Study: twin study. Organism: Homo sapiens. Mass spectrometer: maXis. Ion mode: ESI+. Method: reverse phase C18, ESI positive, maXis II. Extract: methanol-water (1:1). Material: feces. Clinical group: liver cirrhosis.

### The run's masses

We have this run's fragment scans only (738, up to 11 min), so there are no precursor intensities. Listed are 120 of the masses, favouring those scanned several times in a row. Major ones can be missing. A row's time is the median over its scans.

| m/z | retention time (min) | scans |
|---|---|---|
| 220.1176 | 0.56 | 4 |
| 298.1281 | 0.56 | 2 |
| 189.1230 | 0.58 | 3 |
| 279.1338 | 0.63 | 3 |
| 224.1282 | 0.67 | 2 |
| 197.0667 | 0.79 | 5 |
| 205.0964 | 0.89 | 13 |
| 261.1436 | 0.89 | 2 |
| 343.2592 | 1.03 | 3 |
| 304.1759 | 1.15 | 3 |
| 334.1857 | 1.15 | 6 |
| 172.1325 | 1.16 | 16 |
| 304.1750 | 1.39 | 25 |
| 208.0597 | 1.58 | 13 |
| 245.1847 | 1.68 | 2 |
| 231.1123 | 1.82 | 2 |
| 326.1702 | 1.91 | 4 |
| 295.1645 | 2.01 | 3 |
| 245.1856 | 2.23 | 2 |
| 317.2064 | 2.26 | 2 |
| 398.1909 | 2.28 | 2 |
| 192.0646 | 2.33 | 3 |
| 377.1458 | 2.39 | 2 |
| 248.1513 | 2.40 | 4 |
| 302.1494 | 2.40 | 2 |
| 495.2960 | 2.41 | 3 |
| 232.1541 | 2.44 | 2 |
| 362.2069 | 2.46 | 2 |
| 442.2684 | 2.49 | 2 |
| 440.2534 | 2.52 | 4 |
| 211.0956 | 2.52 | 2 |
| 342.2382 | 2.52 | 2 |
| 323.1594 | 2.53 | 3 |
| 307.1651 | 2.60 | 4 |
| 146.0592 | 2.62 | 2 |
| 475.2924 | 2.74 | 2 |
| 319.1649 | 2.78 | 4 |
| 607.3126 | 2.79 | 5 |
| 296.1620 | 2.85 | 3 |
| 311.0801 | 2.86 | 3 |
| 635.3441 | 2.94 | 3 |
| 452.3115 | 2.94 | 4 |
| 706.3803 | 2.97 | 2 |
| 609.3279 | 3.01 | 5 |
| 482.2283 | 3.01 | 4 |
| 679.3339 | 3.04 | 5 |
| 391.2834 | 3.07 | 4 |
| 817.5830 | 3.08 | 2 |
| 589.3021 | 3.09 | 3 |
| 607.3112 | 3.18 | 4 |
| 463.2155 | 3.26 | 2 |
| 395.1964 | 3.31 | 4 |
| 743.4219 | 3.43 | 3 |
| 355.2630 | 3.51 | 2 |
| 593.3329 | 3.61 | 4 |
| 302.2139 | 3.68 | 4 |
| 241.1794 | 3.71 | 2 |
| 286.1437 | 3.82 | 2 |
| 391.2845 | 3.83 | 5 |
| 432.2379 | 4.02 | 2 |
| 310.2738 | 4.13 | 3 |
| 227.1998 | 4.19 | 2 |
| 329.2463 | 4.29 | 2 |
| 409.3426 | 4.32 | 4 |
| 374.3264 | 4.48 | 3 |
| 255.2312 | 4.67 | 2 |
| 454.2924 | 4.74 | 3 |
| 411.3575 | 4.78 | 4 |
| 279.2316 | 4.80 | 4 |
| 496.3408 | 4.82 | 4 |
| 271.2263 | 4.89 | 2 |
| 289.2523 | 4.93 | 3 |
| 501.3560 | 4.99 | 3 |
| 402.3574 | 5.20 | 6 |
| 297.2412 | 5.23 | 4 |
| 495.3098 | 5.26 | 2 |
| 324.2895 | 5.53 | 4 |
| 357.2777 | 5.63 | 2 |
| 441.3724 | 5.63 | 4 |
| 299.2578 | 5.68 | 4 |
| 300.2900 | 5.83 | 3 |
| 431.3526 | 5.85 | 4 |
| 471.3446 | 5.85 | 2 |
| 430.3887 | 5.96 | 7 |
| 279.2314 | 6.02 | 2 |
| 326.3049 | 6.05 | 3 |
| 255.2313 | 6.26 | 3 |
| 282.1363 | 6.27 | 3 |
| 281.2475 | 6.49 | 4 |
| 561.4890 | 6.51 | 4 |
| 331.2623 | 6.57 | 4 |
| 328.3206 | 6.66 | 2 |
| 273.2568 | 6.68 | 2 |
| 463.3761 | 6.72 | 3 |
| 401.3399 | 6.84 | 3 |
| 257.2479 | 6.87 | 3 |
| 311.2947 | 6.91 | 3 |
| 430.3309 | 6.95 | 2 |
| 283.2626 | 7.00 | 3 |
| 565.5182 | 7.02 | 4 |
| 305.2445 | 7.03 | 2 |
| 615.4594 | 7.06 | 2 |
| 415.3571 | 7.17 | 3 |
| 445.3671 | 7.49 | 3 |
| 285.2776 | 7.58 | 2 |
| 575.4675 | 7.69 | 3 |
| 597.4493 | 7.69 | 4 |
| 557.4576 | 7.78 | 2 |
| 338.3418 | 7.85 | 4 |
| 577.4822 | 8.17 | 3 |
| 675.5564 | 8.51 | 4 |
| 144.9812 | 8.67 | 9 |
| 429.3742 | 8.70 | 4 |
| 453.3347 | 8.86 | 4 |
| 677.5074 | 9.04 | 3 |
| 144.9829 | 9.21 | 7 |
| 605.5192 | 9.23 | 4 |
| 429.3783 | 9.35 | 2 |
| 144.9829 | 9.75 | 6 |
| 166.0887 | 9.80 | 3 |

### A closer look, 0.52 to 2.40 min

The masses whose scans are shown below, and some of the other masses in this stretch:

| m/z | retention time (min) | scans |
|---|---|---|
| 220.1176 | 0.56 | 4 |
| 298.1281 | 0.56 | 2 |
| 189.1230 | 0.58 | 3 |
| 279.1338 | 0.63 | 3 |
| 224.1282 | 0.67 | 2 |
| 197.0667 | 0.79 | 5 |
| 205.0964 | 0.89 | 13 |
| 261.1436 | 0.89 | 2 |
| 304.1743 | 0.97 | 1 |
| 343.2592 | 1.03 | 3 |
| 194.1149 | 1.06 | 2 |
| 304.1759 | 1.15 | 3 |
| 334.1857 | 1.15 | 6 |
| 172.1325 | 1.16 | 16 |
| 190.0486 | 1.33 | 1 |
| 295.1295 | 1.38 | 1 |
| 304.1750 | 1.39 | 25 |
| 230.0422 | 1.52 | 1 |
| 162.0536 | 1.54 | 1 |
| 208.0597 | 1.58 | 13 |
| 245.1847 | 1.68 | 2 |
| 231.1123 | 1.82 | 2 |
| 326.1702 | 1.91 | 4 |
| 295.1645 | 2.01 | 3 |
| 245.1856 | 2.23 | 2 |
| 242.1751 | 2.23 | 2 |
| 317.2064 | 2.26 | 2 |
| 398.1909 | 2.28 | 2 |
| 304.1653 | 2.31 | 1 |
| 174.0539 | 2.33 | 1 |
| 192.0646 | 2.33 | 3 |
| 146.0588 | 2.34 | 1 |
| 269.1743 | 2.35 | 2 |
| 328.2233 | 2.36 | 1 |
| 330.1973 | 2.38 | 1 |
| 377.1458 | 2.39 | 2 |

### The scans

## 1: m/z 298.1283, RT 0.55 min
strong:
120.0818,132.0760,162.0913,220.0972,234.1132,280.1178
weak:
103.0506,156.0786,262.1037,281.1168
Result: Best ion formula, uncertain: C14H20NO6+.
Assigned peaks:
120.0818 C8H10N+
156.0786 C11H10N+
162.0913 C10H12NO+
220.0972 C12H14NO3+ (C2H6O3 lost)
234.1132 C13H16NO3+ (CH2O2 + H2O lost)
262.1037 C14H16NO4+ (2 H2O lost)
280.1178 C14H18NO5+ (H2O lost)

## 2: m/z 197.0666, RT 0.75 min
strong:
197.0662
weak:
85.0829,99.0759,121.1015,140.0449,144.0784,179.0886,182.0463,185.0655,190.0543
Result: Tentatively 1,7-dimethyluric acid, Cn1c(=O)[nH]c2[nH]c(=O)n(C)c2c1=O or a related isomer (C7H8N4O3, [M+H]+).

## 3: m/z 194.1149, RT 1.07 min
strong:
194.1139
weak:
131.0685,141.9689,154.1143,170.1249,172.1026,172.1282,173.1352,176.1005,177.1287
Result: Composition C9H17NNaO2+; not identified further. Another ion of the same compound would help confirm this.

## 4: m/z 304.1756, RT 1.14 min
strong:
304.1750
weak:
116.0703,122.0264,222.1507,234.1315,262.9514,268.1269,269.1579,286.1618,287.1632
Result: Ion C14H26NO6+, likely [M+H]+ of C14H25NO6; structure open. A better scan would help confirm this.
Candidates for C14H25NO6 [M+H]+, with the chance of each:
O=C(O)CC1(CNCC2(O)OCC(O)C2O)CCCCC1 (in silico): 0.13
CC(C)CC1CC(=O)N(CC2(O)OCC(O)C(O)C2O)C1: 0.03
not listed: 0.84
Assigned peaks:
116.0703 C5H10NO2+
234.1315 C10H20NO5+ (C4H6O lost)
286.1618 C14H24NO5+ (H2O lost)
304.1750 C14H26NO6+ (precursor)

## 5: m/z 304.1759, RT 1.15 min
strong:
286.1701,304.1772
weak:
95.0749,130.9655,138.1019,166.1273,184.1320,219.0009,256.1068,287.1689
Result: Composition C14H26NO6+; not identified further. A better scan would help confirm this.

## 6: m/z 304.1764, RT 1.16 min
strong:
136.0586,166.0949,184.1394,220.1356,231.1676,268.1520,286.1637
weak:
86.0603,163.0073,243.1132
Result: Best ion formula, uncertain: C14H26NO6+. A better scan would help confirm this.

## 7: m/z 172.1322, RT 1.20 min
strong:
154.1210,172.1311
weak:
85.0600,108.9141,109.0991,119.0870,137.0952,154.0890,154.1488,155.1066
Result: Tentatively gabapentin, NCC1(CC(=O)O)CCCCC1 or a related isomer (C9H17NO2, [M+H]+). A better scan would help confirm this.
Candidates for C9H17NO2 [M+H]+, with the chance of each:
gabapentin, NCC1(CC(=O)O)CCCCC1: 0.38
not listed: 0.62
Assigned peaks:
109.0991 C8H13+ (CH5NO2 lost)
137.0952 C9H13O+ (H2O + NH3 lost)
154.1210 C9H16NO+ (H2O lost)
155.1066 C9H15O2+ (NH3 lost)
172.1311 C9H18NO2+ (precursor)

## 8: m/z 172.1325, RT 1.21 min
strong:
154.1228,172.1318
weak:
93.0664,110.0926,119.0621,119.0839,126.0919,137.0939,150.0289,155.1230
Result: Tentatively gabapentin, NCC1(CC(=O)O)CCCCC1 or a related isomer (C9H17NO2, [M+H]+).

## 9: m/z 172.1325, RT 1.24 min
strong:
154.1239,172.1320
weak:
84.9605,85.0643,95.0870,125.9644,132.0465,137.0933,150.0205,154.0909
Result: Composition C9H18NO2+; not identified further.

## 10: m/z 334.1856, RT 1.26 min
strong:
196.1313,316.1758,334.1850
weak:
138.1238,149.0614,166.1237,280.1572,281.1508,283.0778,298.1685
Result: Composition C15H28NO7+; not identified further. A better scan would help confirm this.

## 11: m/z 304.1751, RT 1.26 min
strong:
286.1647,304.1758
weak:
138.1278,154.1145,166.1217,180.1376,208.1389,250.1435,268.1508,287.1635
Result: Ion C14H26NO6+, likely [M+H]+ of C14H25NO6; structure open. A better scan would help confirm this.
Candidates for C14H25NO6 [M+H]+, with the chance of each:
CC(C)CC1CC(=O)N(CC2(O)OCC(O)C(O)C2O)C1: 0.17
CCCCC1CCN(CC2(O)OCC(O)C(O)C2O)C1=O: 0.05
CC(C)CC1CCN(CC2(O)OCC(O)C(O)C2O)C1=O: 0.05
CC(C)CC1CC(=O)N(CC2(O)OC(CO)C(O)C2O)C1 (in silico): 0.04
not listed: 0.69
Assigned peaks:
138.1278 C9H16N+
166.1217 C10H16NO+
180.1376 C11H18NO+
250.1435 C14H20NO3+ (3 H2O lost)
268.1508 C14H22NO4+ (2 H2O lost)
286.1647 C14H24NO5+ (H2O lost)
304.1758 C14H26NO6+ (precursor)

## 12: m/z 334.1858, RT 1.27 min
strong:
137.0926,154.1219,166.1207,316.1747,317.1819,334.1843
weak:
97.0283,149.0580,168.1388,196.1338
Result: Ion C15H28NO7+, likely [M+H]+ of C15H27NO7; structure open. A better scan would help confirm this.
Assigned peaks:
97.0283 C5H5O2+
149.0580 C9H9O2+
154.1219 C9H16NO+
166.1207 C10H16NO+
168.1388 C10H18NO+
196.1338 C11H18NO2+
316.1747 C15H26NO6+ (H2O lost)
334.1843 C15H28NO7+ (precursor)

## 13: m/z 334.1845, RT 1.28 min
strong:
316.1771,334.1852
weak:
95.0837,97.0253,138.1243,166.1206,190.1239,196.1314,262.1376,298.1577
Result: Ion C15H28NO7+, likely [M+H]+ of C15H27NO7; structure open.
Assigned peaks:
95.0837 C7H11+
166.1206 C10H16NO+
196.1314 C11H18NO2+
316.1771 C15H26NO6+ (H2O lost)
334.1852 C15H28NO7+ (precursor)

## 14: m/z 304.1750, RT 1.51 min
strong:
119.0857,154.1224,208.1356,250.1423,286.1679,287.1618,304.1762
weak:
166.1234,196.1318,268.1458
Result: Best ion formula, uncertain: C14H26NO6+. A better scan would help confirm this.

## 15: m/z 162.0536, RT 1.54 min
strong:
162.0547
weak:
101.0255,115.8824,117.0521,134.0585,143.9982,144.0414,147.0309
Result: Composition C9H8NO2+; not identified further. A better scan would help confirm this.

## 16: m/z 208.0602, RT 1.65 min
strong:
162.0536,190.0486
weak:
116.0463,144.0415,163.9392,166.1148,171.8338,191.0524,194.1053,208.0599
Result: Ion C10H10NO4+, likely [M+H]+ of C10H9NO4; structure open. A better scan would help confirm this.
Assigned peaks:
162.0536 C9H8NO2+ (CH2O2 lost)
190.0486 C10H8NO3+ (H2O lost)
208.0599 C10H10NO4+ (precursor)

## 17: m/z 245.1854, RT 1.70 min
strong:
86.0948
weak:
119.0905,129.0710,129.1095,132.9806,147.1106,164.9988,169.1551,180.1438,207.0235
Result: Ion C12H25N2O3+, likely [M+H]+ of C12H24N2O3; structure open. Likely class: Carboxylic acids and derivatives.
Candidates for C12H24N2O3 [M+H]+, with the chance of each:
H-Leu-Ile-OH, CCC(C)C(NC(=O)C(N)CC(C)C)C(=O)O: 0.13
not listed: 0.87
Assigned peaks:
86.0948 C5H12N+
147.1106 C6H15N2O2+ (C6H10O lost)

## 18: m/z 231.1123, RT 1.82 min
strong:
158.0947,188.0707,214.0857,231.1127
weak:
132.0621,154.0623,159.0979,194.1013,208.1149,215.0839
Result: Composition C13H15N2O2+; not identified further.
Assigned peaks:
154.0623 C11H8N+ (C2H7NO2 lost)
158.0947 C11H12N+ (C2H3NO2 lost)
188.0707 C11H10NO2+ (C2H5N lost)
214.0857 C13H12NO2+ (NH3 lost)
231.1127 C13H15N2O2+ (precursor)

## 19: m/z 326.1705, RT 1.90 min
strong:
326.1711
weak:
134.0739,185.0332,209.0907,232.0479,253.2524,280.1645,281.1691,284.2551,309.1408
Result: Losses from the precursor: NH3 to 309.1408, CH2O2 to 280.1645. Ranked ion formulas (unconfirmed): C15H24N3O5+ 0.41. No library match.

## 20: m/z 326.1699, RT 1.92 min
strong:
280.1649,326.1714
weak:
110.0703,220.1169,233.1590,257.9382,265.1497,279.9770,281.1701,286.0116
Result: Losses from the precursor: CH2O2 to 280.1649. Ranked ion formulas (unconfirmed): C15H24N3O5+ 0.33. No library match.

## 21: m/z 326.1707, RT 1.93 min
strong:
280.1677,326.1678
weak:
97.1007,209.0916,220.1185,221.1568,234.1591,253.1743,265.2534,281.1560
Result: Small ions: 97.1007 C7H13+. Formula: undetermined. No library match.

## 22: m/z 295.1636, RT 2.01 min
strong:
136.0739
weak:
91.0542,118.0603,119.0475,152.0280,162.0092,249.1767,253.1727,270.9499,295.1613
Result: [M+H]+ of C15H22N2O4; probably H-Tyr-Leu-OH, CC(C)CC(NC(=O)C(N)Cc1ccc(O)cc1)C(=O)O or a near isomer. Likely class: Carboxylic acids and derivatives.
Candidates for C15H22N2O4 [M+H]+, with the chance of each:
H-Tyr-Leu-OH, CC(C)CC(NC(=O)C(N)Cc1ccc(O)cc1)C(=O)O: 0.38
H-Tyr-Ile-OH, CCC(C)C(NC(=O)C(N)Cc1ccc(O)cc1)C(=O)O: 0.09
not listed: 0.53
Assigned peaks:
91.0542 C7H7+
119.0475 C8H7O+
136.0739 C8H10NO+
295.1613 C15H23N2O4+ (precursor)

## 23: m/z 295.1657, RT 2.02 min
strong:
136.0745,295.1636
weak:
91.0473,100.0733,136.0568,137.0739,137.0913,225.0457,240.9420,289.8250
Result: Ion C15H23N2O4+, likely [M+H]+ of C15H22N2O4; structure open.
Assigned peaks:
100.0733 C5H10NO+
136.0745 C8H10NO+
137.0913 C4H13N2O3+
295.1636 C15H23N2O4+ (precursor)

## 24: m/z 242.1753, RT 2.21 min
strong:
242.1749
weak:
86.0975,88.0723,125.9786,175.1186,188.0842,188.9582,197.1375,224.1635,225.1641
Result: Best ion formula, uncertain: C13H24NO3+.

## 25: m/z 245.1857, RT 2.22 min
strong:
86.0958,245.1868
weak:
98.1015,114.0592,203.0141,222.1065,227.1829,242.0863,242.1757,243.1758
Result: Ion C12H25N2O3+, likely [M+H]+ of C12H24N2O3; structure open. Likely class: Carboxylic acids and derivatives.
Candidates for C12H24N2O3 [M+H]+, with the chance of each:
Leucylleucine, CC(C)CC(N)C(=O)NC(CC(C)C)C(=O)O: 0.09
H-Leu-Ile-OH, CCC(C)C(NC(=O)C(N)CC(C)C)C(=O)O: 0.06
2-(2-aminohexanoylamino)-4-methylpentanoic acid, CCCCC(N)C(=O)NC(CC(C)C)C(=O)O: 0.05
not listed: 0.80
Assigned peaks:
86.0958 C5H12N+
245.1868 C12H25N2O3+ (precursor)

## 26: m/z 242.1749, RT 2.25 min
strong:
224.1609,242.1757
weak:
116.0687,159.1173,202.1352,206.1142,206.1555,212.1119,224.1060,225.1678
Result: Best ion formula, uncertain: C13H24NO3+.

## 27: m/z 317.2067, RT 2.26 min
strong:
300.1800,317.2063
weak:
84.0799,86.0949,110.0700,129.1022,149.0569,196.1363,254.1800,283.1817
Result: Losses from the precursor: NH3 to 300.1800. Small ions: 86.0949 C5H12N+, 84.0799 C5H10N+. Possible markers: 86.0949 (leucine or isoleucine immonium), 84.0799 (lysine or pipecolate immonium). Formula: undetermined. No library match.

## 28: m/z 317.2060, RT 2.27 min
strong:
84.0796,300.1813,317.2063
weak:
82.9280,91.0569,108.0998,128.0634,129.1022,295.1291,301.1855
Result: Small ions: 84.0796 C5H10N+. Possible markers: 84.0796 (lysine or pipecolate immonium). Formula: undetermined. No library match.

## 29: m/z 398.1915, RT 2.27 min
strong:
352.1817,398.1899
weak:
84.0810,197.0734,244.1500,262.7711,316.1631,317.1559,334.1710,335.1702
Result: Losses from the precursor: CH2O2 to 352.1817. Small ions: 84.0810 C5H10N+. Possible markers: 84.0810 (lysine or pipecolate immonium). Formula: undetermined. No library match.

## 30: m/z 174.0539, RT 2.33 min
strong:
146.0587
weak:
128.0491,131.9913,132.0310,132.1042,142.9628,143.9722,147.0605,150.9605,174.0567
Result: Best ion formula, uncertain: C10H8NO2+. Another ion of the same compound would help confirm this.
Assigned peaks:
128.0491 C9H6N+ (CH2O2 lost)
146.0587 C9H8NO+ (CO lost)

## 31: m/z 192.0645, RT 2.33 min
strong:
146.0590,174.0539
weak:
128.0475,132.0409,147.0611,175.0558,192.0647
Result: Likely (2-oxo-2,3-dihydro-1H-indol-3-yl)acetic acid, O=C(O)CC1C(O)=Nc2ccccc21 (C10H9NO3, [M+H]+).
Candidates for C10H9NO3 [M+H]+, with the chance of each:
(2-oxo-2,3-dihydro-1H-indol-3-yl)acetic acid, O=C(O)CC1C(O)=Nc2ccccc21: 0.78
4-hydroxy-1,2-dihydroquinoline-2-carboxylic acid, O=C(O)C1C=C(O)c2ccccc2N1: 0.03
not listed: 0.19
Assigned peaks:
128.0475 C9H6N+ (CH2O2 + H2O lost)
146.0590 C9H8NO+ (CH2O2 lost)
174.0539 C10H8NO2+ (H2O lost)
192.0647 C10H10NO3+ (precursor)

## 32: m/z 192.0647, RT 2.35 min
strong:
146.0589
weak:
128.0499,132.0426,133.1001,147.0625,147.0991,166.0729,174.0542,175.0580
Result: Tentatively (2-oxo-2,3-dihydro-1H-indol-3-yl)acetic acid, O=C(O)CC1C(O)=Nc2ccccc21 (C10H9NO3, [M+H]+). A better scan would help confirm this.
Candidates for C10H9NO3 [M+H]+, with the chance of each:
(2-oxo-2,3-dihydro-1H-indol-3-yl)acetic acid, O=C(O)CC1C(O)=Nc2ccccc21: 0.57
5-hydroxyindole-3-acetic acid, O=C(O)Cc1c[nH]c2ccc(O)cc12: 0.04
not listed: 0.39
Assigned peaks:
128.0499 C9H6N+ (CH2O2 + H2O lost)
146.0589 C9H8NO+ (CH2O2 lost)
174.0542 C10H8NO2+ (H2O lost)

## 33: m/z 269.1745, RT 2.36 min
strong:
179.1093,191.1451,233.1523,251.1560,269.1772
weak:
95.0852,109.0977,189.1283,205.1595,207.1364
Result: Losses from the precursor: 2 H2O to 233.1523, CH2O2 + H2O to 205.1595. Formula: undetermined. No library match.

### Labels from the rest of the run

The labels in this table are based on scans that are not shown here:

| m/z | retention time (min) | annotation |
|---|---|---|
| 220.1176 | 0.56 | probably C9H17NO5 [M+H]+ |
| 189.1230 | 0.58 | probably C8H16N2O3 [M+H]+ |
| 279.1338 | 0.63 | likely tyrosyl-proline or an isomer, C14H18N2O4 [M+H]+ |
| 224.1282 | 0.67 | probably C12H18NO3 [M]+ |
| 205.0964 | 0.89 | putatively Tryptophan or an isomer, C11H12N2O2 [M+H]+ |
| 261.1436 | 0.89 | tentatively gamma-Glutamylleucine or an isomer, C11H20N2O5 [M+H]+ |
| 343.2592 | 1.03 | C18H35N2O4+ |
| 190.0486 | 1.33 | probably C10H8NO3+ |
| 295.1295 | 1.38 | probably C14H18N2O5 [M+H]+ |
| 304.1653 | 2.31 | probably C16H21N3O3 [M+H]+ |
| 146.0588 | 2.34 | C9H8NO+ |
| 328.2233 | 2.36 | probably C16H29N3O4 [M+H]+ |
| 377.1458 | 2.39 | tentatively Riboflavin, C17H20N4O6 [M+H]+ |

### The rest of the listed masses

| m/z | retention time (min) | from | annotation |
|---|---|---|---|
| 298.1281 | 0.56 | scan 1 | tentatively C14H20NO6+ |
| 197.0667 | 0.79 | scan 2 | tentatively 1,7-dimethyluric acid or an isomer, C7H8N4O3 [M+H]+ |
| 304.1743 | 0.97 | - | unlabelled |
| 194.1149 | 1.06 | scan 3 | probably C9H17NNaO2+ |
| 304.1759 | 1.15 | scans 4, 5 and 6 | probably C14H25NO6 [M+H]+ |
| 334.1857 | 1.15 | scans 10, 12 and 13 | probably C15H27NO7 [M+H]+ |
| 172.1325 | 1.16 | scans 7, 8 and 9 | tentatively gabapentin or an isomer, C9H17NO2 [M+H]+ |
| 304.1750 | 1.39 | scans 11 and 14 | probably C14H25NO6 [M+H]+ |
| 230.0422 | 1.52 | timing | probably [M+Na]+ of the molecule that gives 208.0597 (C10H9NO4) |
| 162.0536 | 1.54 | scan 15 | probably C9H8NO2+ |
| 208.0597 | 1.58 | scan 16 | probably C10H9NO4 [M+H]+ |
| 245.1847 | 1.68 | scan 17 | probably C12H24N2O3 [M+H]+ |
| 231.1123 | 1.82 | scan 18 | C13H15N2O2+ |
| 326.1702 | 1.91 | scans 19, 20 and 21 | unlabelled |
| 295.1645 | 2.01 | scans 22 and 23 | likely H-Tyr-Leu-OH or an isomer, C15H22N2O4 [M+H]+ |
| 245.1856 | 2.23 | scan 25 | probably C12H24N2O3 [M+H]+ |
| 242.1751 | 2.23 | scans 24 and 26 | tentatively C13H24NO3+ |
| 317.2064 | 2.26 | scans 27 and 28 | unlabelled |
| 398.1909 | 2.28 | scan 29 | unlabelled |
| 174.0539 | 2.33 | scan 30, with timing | probably [M+H-H2O]+ of the molecule that gives 192.0646 (likely (2-oxo-2,3-dihydro-1H-indol-3-yl)acetic acid) |
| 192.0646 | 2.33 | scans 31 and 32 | likely (2-oxo-2,3-dihydro-1H-indol-3-yl)acetic acid, C10H9NO3 [M+H]+ |
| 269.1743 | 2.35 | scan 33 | unlabelled |
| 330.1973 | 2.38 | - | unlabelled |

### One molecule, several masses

- At 1.58 min, 2 masses probably come from one molecule, C10H9NO4: 208.0597 [M+H]+ and 230.0422 [M+Na]+.
- At 2.33 min, 2 masses probably come from one molecule, likely (2-oxo-2,3-dihydro-1H-indol-3-yl)acetic acid (C10H9NO3): 192.0646 [M+H]+ and 174.0539 [M+H-H2O]+.